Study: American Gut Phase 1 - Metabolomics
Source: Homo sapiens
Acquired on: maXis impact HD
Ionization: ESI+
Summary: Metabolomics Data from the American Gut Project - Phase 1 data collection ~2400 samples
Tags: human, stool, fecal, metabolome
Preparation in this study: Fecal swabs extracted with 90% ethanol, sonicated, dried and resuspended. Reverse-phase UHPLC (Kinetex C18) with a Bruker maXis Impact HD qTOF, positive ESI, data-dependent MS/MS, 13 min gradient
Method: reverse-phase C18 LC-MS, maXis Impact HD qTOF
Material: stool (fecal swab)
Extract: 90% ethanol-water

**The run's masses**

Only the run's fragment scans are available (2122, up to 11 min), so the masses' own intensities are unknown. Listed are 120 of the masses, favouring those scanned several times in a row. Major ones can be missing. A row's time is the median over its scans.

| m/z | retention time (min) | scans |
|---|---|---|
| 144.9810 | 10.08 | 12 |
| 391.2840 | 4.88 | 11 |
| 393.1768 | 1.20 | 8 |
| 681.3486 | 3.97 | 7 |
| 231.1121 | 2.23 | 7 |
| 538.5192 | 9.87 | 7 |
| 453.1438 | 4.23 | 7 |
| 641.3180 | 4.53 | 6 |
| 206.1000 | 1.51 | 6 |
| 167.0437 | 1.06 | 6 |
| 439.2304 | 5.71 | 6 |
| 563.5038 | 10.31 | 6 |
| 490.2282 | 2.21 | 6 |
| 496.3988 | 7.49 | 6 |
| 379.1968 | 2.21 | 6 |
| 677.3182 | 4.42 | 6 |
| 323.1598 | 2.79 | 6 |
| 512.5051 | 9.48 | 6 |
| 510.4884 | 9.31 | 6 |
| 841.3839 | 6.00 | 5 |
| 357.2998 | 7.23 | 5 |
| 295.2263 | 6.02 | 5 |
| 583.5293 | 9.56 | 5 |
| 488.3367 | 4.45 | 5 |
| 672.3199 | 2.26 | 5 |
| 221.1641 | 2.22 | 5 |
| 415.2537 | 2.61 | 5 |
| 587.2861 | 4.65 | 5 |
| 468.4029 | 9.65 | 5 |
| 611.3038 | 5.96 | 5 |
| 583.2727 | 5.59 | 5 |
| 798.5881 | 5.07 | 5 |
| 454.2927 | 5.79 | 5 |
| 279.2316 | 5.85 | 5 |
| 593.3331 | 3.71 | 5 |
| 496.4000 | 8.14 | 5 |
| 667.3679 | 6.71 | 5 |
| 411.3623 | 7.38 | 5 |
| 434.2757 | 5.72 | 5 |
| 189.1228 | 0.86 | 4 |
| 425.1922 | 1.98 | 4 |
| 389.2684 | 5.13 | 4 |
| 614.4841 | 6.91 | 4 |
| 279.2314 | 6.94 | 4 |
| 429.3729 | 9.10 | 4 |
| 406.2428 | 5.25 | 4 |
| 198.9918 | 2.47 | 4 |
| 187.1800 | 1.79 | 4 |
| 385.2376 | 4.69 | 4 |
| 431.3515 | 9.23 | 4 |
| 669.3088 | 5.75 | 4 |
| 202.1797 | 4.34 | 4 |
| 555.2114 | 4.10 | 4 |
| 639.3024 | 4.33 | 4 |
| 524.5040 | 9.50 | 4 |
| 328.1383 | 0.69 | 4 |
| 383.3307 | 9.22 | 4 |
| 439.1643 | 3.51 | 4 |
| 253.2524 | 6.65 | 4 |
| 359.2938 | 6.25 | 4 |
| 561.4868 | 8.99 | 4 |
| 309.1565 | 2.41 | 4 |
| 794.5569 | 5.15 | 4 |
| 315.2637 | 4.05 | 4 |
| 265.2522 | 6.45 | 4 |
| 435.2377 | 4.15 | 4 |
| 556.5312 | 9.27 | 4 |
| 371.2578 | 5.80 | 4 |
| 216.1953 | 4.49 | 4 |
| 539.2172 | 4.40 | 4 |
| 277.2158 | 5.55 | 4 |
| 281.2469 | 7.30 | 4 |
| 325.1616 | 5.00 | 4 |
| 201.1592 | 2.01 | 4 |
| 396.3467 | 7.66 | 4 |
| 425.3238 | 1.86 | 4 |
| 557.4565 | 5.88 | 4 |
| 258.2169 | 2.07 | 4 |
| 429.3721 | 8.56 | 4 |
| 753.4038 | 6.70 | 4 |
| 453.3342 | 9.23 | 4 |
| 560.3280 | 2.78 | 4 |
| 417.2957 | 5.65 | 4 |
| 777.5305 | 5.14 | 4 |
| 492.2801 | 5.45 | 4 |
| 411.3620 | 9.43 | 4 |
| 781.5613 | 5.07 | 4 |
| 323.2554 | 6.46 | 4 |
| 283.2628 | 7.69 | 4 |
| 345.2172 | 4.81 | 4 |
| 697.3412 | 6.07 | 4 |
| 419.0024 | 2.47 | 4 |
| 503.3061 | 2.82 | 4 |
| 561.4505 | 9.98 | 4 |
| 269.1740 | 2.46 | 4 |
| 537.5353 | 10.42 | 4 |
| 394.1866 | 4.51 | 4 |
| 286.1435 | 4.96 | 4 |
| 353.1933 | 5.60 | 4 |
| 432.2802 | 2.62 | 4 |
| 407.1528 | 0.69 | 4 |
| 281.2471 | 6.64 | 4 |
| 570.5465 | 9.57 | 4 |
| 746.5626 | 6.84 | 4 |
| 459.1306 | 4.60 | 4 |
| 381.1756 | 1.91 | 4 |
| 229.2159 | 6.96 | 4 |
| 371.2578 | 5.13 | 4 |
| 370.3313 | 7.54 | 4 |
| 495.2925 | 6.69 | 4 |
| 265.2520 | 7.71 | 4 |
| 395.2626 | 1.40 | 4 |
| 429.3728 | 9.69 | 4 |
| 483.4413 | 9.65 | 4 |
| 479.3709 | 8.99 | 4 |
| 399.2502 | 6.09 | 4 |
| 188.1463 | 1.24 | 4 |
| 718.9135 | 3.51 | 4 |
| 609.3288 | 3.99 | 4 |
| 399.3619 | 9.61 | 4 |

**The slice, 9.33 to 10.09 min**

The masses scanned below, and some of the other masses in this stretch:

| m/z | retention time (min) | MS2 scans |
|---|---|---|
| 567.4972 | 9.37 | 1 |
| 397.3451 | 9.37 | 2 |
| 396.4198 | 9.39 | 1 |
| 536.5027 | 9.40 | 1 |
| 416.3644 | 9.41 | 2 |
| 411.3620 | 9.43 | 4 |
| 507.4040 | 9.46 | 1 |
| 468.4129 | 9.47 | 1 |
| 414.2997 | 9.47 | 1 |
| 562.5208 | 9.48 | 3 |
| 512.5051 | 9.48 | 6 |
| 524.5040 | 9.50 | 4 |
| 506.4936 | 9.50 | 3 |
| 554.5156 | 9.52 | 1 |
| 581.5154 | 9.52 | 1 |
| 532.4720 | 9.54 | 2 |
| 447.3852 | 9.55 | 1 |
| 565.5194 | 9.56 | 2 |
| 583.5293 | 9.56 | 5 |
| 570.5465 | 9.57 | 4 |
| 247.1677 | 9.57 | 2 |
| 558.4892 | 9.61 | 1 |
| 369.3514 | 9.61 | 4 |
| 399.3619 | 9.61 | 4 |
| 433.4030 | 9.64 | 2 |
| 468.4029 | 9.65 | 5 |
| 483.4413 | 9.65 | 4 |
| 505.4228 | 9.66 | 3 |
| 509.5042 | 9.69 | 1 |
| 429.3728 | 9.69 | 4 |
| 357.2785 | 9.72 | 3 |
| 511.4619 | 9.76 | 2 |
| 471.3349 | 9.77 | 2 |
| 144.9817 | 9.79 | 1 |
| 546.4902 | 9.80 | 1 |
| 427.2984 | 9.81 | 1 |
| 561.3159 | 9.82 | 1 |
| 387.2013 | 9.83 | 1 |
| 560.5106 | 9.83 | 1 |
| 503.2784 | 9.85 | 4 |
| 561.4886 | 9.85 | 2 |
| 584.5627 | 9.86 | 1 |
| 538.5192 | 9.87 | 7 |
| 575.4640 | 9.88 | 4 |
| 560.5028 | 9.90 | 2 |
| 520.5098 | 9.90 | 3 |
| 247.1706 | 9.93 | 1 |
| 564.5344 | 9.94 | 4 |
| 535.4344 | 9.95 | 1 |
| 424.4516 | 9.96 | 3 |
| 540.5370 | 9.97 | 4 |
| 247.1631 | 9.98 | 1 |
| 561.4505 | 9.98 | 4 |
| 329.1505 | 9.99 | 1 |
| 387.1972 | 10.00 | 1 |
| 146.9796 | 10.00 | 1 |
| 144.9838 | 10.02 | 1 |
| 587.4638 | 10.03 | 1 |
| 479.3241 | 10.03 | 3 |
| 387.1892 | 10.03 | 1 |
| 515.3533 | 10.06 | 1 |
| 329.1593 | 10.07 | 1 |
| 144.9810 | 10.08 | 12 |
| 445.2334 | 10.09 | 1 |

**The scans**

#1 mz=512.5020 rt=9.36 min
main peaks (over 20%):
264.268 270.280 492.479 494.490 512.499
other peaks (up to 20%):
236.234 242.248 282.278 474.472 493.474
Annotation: C32H66NO3+; most likely C32H65NO3 as [M+H]+. No structure assigned.
Assigned peaks:
- m/z 242.248 C15H32NO+
- m/z 264.268 C18H34N+
- m/z 270.280 C17H36NO+
- m/z 282.278 C18H36NO+
- m/z 494.490 C32H64NO2+ (H2O lost)
- m/z 512.499 C32H66NO3+ (precursor)

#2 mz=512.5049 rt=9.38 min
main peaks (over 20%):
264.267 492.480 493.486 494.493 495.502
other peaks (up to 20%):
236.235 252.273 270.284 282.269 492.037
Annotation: Tentatively the lipid Cer 32:0;O2 (C32H65NO3, [M+H]+).
Assigned peaks:
- m/z 236.235 C16H30N+
- m/z 264.267 C18H34N+
- m/z 494.493 C32H64NO2+ (H2O lost)

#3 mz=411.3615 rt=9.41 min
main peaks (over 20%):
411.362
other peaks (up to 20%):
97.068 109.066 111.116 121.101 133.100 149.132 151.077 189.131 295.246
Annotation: Best ion formula, uncertain: C29H47O+. A better scan would help confirm this.

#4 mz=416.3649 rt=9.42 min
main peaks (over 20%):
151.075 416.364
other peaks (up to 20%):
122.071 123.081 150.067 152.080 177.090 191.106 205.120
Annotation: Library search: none. Tentative formulas, best first: C24H51NO2P+ 0.09.

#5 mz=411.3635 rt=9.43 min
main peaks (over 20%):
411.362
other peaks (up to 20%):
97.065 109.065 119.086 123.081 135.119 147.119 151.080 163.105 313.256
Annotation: Best ion formula, uncertain: C29H47O+. A better scan would help confirm this.

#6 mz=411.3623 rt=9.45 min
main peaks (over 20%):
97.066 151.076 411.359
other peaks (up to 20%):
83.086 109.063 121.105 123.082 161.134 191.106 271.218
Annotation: Best ion formula, uncertain: C29H47O+.

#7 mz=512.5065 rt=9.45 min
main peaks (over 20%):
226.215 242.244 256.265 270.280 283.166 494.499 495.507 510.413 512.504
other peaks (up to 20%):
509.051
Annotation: Ion formula C32H66NO3+; adduct and structure open. A better scan would help confirm this. Much of the strong signal is not assigned to this ion.

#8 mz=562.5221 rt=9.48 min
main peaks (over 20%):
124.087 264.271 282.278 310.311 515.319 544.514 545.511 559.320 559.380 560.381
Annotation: Ion formula C36H68NO3+; adduct and structure open. A better scan would help confirm this.

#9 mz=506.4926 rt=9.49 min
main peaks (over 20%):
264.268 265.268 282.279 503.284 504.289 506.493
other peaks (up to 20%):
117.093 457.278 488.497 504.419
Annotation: Best ion formula, uncertain: C33H64NO2+.

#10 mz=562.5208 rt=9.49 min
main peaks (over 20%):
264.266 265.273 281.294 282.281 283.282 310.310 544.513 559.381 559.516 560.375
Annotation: Ion formula C36H68NO3+; adduct and structure open. A better scan would help confirm this.

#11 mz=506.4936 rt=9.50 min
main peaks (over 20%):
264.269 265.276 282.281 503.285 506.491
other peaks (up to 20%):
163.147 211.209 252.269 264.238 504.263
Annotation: Ion formula C33H64NO2+; adduct and structure open.
Assigned peaks:
- m/z 163.147 C12H19+
- m/z 252.269 C17H34N+
- m/z 264.269 C18H34N+
- m/z 506.491 C33H64NO2+ (precursor)

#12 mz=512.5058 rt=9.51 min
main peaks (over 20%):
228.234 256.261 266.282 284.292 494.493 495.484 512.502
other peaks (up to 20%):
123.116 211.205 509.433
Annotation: Tentatively the lipid Cer 32:0;O2 (C32H65NO3, [M+H]+).
Assigned peaks:
- m/z 123.116 C9H15+
- m/z 211.205 C14H27O+
- m/z 266.282 C18H36N+
- m/z 284.292 C18H38NO+
- m/z 494.493 C32H64NO2+ (H2O lost)
- m/z 512.502 C32H66NO3+ (precursor)

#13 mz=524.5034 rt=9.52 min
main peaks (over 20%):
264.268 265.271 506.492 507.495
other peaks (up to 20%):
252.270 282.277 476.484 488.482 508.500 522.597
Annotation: Level 3: Cer 18:1;O2/15:0 | C33H65NO3 | [M+H]+.
Assigned peaks:
- m/z 264.268 C18H34N+
- m/z 282.277 C18H36NO+
- m/z 476.484 C32H62NO+ (CH4O2 lost)
- m/z 488.482 C33H62NO+ (2 H2O lost)
- m/z 506.492 C33H64NO2+ (H2O lost)

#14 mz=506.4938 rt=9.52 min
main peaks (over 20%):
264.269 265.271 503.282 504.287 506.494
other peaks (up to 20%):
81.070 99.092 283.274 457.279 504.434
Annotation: Comes out with scan 13, and together they fit one molecule, C33H65NO3, as [M+H]+ there and [M+H-H2O]+ here. That would make the ion C33H64NO2+.

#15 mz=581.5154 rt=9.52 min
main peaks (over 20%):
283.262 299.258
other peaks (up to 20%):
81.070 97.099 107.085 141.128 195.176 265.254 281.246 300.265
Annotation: Best ion formula, uncertain: C36H69O5+.
Assigned peaks:
- m/z 81.070 C6H9+
- m/z 107.085 C8H11+
- m/z 141.128 C9H17O+
- m/z 281.246 C18H33O2+
- m/z 283.262 C18H35O2+
- m/z 299.258 C18H35O3+

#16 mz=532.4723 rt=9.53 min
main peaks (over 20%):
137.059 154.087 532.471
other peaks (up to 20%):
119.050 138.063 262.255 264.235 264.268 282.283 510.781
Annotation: C34H62NO3+; most likely C34H61NO3 as [M+H]+. No structure assigned.

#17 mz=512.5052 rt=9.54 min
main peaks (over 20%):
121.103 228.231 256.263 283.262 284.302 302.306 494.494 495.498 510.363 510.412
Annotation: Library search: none. Tentative formulas, best first: C32H66NO3+ 0.84. If right, neutral C32H65NO3, [M+H]+. Under C32H66NO3+: assigned product ions: 494.494 C32H64NO2+, 302.306 C18H40NO2+, 283.262 C18H35O2+, 256.263 C16H34NO+, 228.231 C14H30NO+. Neutral losses: H2O to 494.494.

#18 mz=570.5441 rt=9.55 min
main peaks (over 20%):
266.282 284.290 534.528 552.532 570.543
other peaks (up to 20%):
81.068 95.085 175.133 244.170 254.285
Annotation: Best ion formula, uncertain: C35H72NO4+.

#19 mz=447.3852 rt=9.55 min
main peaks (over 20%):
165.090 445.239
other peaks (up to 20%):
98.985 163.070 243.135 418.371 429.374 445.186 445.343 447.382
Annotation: Ion formula C29H51O3+; adduct and structure open. A better scan would help confirm this. Much of the strong signal is not assigned to this ion.

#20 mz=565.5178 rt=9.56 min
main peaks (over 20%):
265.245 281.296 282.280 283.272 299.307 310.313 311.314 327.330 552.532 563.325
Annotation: Best ion formula, uncertain: C36H69O4+. Much of the strong signal is not assigned to this ion.

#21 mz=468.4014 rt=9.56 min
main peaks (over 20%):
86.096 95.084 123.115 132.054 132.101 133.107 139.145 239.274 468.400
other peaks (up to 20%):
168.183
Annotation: Best ion formula, uncertain: C28H54NO4+. A better scan would help confirm this.

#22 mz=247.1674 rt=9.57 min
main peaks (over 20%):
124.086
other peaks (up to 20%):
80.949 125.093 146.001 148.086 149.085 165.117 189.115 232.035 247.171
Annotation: Best ion formula, uncertain: C12H19N6+. A better scan would help confirm this.
Assigned peaks:
- m/z 124.086 C6H10N3+
- m/z 148.086 C8H10N3+ (C4H9N3 lost)

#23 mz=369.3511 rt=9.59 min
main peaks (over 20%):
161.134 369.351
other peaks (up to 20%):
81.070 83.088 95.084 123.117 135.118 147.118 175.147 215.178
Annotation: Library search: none. Formula: undetermined. By mass alone: 123.117 C9H15+, 81.070 C6H9+.

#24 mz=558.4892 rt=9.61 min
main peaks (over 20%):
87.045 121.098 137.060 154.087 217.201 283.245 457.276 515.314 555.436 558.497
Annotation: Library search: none. Formula: undetermined. By mass alone: 87.045 C4H7O2+.

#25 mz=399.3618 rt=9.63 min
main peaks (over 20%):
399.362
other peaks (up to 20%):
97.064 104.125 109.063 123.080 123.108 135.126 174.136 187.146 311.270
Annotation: Best ion formula, uncertain: C28H47O+.

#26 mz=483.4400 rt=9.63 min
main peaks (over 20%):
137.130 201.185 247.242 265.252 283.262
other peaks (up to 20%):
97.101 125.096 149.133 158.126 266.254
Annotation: C30H59O4+; most likely C30H58O4 as [M+H]+. No structure assigned. Likely class: Fatty Acyls.
Assigned peaks:
- m/z 97.101 C7H13+
- m/z 125.096 C8H13O+
- m/z 149.133 C11H17+
- m/z 201.185 C12H25O2+
- m/z 247.242 C18H31+
- m/z 265.252 C18H33O+
- m/z 283.262 C18H35O2+
Chance of each structure for C30H58O4 [M+H]+:
- 2-dodecanoyloxyoctadecanoic acid, CCCCCCCCCCCCCCCCC(OC(=O)CCCCCCCCCCC)C(=O)O 0.19
- 2-hexadecanoyloxytetradecanoic acid, CCCCCCCCCCCCCCCC(=O)OC(CCCCCCCCCCCC)C(=O)O 0.10
- FAHFA 30:0, CCCCCCCCCCCC(=O)OC(CCCCCCCCC)CCCCCCCC(=O)O 0.07
- 2-octadecanoyloxydodecanoic acid, CCCCCCCCCCCCCCCCCC(=O)OC(CCCCCCCCCC)C(=O)O 0.06
- 2-pentadecanoyloxypentadecanoic acid, CCCCCCCCCCCCCCC(=O)OC(CCCCCCCCCCCCC)C(=O)O 0.06
- something else 0.52

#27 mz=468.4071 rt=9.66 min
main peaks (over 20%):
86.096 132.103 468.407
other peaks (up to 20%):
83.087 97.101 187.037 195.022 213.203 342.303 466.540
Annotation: Best ion formula, uncertain: C28H54NO4+. A better scan would help confirm this.
Assigned peaks:
- m/z 86.096 C5H12N+
- m/z 97.101 C7H13+
- m/z 132.103 C6H14NO2+
- m/z 468.407 C28H54NO4+ (precursor)
Chance of each structure for C28H53NO4 [M+H]+:
- CCCCCCCCCCCC(CC1OC(=O)C1CCCCCC)OC(=O)C(N)CC(C)C 0.15
- something else 0.85

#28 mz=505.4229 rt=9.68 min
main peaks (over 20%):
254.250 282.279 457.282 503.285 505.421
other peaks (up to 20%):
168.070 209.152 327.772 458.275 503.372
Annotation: Elutes with scan 26, and together they fit one molecule, C30H58O4, as [M+H]+ there and [M+Na]+ here. That would make the ion C30H58NaO4+.

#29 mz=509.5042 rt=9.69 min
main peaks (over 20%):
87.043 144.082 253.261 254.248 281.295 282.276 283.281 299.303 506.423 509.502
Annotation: Best ion formula, uncertain: C32H65N2O2+. A better scan would help confirm this.

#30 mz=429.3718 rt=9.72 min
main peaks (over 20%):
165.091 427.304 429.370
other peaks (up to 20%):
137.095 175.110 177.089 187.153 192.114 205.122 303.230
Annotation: Ion formula C29H49O2+; adduct and structure open.
Assigned peaks:
- m/z 137.095 C9H13O+
- m/z 165.091 C10H13O2+
- m/z 192.114 C12H16O2+•
- m/z 205.122 C13H17O2+
- m/z 303.230 C20H31O2+
- m/z 429.370 C29H49O2+ (precursor)

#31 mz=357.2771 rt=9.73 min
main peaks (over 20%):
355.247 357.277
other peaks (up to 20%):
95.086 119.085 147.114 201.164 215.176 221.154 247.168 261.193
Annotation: Ion formula C24H37O2+; adduct and structure open. A better scan would help confirm this.

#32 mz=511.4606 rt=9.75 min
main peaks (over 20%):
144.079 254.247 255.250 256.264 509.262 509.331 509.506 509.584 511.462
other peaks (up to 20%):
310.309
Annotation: Ion formula C34H59N2O+; adduct and structure open. A better scan would help confirm this.

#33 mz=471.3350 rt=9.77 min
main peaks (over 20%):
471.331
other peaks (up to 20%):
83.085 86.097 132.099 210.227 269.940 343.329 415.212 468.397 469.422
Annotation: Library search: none. Formula: undetermined. By mass alone: 86.097 C5H12N+, 83.085 C6H11+. Often a marker: 86.097 (leucine or isoleucine immonium); isomers are possible.

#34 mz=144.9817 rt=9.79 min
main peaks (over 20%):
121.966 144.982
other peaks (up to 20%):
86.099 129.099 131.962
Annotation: Best ion formula, uncertain: C2H7ClO3P+. Much of the strong signal is not assigned to this ion.

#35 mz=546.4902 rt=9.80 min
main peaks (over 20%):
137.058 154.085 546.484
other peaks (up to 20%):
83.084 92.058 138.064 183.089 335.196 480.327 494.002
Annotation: [M+H]+ of C35H63NO3; a weak lead is CCCCCCCCCCCCCCCCCCCCCCCCCCC(=O)NCCc1ccc(O)c(O)c1 or something close to it.
Assigned peaks:
- m/z 137.058 C8H9O2+
- m/z 154.085 C8H12NO2+
- m/z 183.089 C9H13NO3+•
- m/z 546.484 C35H64NO3+ (precursor)
Chance of each structure for C35H63NO3 [M+H]+:
- CCCCCCCCCCCCCCCCCCCCCCCCCCC(=O)NCCc1ccc(O)c(O)c1 0.14
- something else 0.86

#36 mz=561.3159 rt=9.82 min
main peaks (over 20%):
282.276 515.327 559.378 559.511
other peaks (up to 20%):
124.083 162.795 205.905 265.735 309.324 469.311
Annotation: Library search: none. Formula: undetermined.

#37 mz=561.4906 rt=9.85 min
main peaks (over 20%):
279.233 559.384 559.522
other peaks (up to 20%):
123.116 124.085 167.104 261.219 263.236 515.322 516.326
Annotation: Best ion formula, uncertain: C36H65O4+. A better scan would help confirm this.

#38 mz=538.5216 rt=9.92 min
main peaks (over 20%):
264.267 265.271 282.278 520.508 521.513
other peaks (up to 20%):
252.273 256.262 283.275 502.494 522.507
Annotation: Lipid Cer 18:1;O2/16:0 (C34H67NO3, [M+H]+), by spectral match.
Assigned peaks:
- m/z 256.262 C16H34NO+
- m/z 264.267 C18H34N+
- m/z 282.278 C18H36NO+
- m/z 502.494 C34H64NO+ (2 H2O lost)
- m/z 520.508 C34H66NO2+ (H2O lost)

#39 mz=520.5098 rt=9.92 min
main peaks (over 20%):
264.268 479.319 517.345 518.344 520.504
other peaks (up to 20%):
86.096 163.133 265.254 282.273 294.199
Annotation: Elutes with scan 38, and together they fit one molecule, C34H67NO3, as [M+H]+ there and [M+H-H2O]+ here. The ion is then C34H66NO2+.

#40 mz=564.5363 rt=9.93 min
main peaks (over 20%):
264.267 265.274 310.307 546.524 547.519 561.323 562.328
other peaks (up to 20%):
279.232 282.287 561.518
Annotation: Best ion formula, uncertain: C36H70NO3+.

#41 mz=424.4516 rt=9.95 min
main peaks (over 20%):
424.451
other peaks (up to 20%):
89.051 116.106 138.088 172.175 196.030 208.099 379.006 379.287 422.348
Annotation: Best ion formula, uncertain: C28H58NO+. A better scan would help confirm this.

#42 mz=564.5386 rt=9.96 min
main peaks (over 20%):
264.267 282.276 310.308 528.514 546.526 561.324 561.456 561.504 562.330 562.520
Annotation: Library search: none. Formula: undetermined. Neutral losses: H2O to 546.526.

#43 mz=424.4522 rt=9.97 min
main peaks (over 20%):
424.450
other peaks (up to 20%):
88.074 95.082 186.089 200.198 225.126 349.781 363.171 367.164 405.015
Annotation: Best ion formula, uncertain: C28H58NO+. A better scan would help confirm this.

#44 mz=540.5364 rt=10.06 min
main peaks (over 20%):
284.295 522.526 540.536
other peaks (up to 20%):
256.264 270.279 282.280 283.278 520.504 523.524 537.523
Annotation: Best ion formula, uncertain: C34H70NO3+.

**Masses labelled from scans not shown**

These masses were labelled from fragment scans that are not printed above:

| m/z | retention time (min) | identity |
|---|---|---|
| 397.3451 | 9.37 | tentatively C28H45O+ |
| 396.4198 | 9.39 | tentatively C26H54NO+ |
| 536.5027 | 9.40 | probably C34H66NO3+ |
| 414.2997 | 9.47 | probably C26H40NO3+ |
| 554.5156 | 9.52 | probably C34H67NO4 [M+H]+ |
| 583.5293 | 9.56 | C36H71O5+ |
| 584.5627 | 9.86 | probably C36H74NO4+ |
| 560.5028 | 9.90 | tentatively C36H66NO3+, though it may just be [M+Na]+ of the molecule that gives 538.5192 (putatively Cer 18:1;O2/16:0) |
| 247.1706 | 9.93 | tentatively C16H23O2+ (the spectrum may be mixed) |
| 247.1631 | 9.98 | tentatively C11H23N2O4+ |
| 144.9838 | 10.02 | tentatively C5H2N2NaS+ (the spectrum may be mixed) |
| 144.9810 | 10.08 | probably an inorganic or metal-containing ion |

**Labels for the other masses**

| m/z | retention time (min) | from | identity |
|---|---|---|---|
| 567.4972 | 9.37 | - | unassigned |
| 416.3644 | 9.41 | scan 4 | unassigned |
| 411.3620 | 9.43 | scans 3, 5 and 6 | tentatively C29H47O+ |
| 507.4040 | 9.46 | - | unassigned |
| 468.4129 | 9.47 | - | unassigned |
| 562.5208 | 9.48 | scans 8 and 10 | probably C36H68NO3+ |
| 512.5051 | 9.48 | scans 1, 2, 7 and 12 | tentatively Cer 32:0;O2, C32H65NO3 [M+H]+ |
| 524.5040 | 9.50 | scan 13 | Cer 18:1;O2/15:0, C33H65NO3 [M+H]+ |
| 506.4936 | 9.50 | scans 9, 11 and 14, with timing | probably [M+H-H2O]+ of the molecule that gives 524.5040 (Cer 18:1;O2/15:0) |
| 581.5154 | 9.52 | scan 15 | tentatively C36H69O5+ |
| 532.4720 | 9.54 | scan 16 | probably C34H61NO3 [M+H]+ |
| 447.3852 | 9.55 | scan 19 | probably C29H51O3+ (the spectrum may be mixed) |
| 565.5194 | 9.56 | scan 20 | tentatively C36H69O4+ (the spectrum may be mixed) |
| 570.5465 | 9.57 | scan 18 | tentatively C35H72NO4+ |
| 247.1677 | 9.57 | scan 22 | tentatively C12H19N6+ |
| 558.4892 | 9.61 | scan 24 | unassigned |
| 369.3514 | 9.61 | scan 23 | unassigned |
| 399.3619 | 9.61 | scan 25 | tentatively C28H47O+ |
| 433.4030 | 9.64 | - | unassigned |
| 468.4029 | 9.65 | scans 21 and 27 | tentatively C28H54NO4+ |
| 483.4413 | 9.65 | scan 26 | probably C30H58O4 [M+H]+ |
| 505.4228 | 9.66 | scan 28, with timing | probably [M+Na]+ of the molecule that gives 483.4413 (C30H58O4) |
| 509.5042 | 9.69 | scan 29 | tentatively C32H65N2O2+ |
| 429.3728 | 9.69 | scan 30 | C29H49O2+ |
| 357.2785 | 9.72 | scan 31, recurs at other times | probably C24H37O2+ (perhaps background, or a peak's tail) |
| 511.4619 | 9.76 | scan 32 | probably C34H59N2O+ |
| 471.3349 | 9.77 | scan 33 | unassigned |
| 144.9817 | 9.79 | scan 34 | tentatively C2H7ClO3P+ (the spectrum may be mixed) |
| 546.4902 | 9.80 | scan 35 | tentatively CCCCCCCCCCCCCCCCCCCCCCCCCCC(=O)NCCc1ccc(O)c(O)c1 or an isomer, C35H63NO3 [M+H]+ |
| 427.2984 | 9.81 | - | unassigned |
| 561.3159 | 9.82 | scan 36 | unassigned |
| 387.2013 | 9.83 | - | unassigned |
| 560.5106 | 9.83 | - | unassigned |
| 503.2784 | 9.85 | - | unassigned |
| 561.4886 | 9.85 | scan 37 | tentatively C36H65O4+ |
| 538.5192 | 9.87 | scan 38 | putatively Cer 18:1;O2/16:0, C34H67NO3 [M+H]+ |
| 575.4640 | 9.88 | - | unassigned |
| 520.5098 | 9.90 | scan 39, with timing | probably [M+H-H2O]+ of the molecule that gives 538.5192 (putatively Cer 18:1;O2/16:0) |
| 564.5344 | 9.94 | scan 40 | tentatively C36H70NO3+ |
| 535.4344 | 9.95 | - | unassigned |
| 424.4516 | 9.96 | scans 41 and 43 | tentatively C28H58NO+ |
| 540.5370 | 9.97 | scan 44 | tentatively C34H70NO3+ |
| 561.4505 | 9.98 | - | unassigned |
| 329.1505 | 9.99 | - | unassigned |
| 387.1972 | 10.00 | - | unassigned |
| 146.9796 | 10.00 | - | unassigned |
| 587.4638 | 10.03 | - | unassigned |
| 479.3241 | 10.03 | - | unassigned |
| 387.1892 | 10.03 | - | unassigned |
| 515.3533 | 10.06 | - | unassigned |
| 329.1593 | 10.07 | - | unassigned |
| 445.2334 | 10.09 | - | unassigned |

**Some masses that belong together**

- At 9.50 min, 2 masses probably come from one molecule, Cer 18:1;O2/15:0 (C33H65NO3): 524.5040 [M+H]+ and 506.4936 [M+H-H2O]+.
- At 9.65 min, 2 masses probably come from one molecule, C30H58O4: 483.4413 [M+H]+ and 505.4228 [M+Na]+.
- At 9.87 min, 2 masses probably come from one molecule, putatively Cer 18:1;O2/16:0 (C34H67NO3): 538.5192 [M+H]+ and 520.5098 [M+H-H2O]+.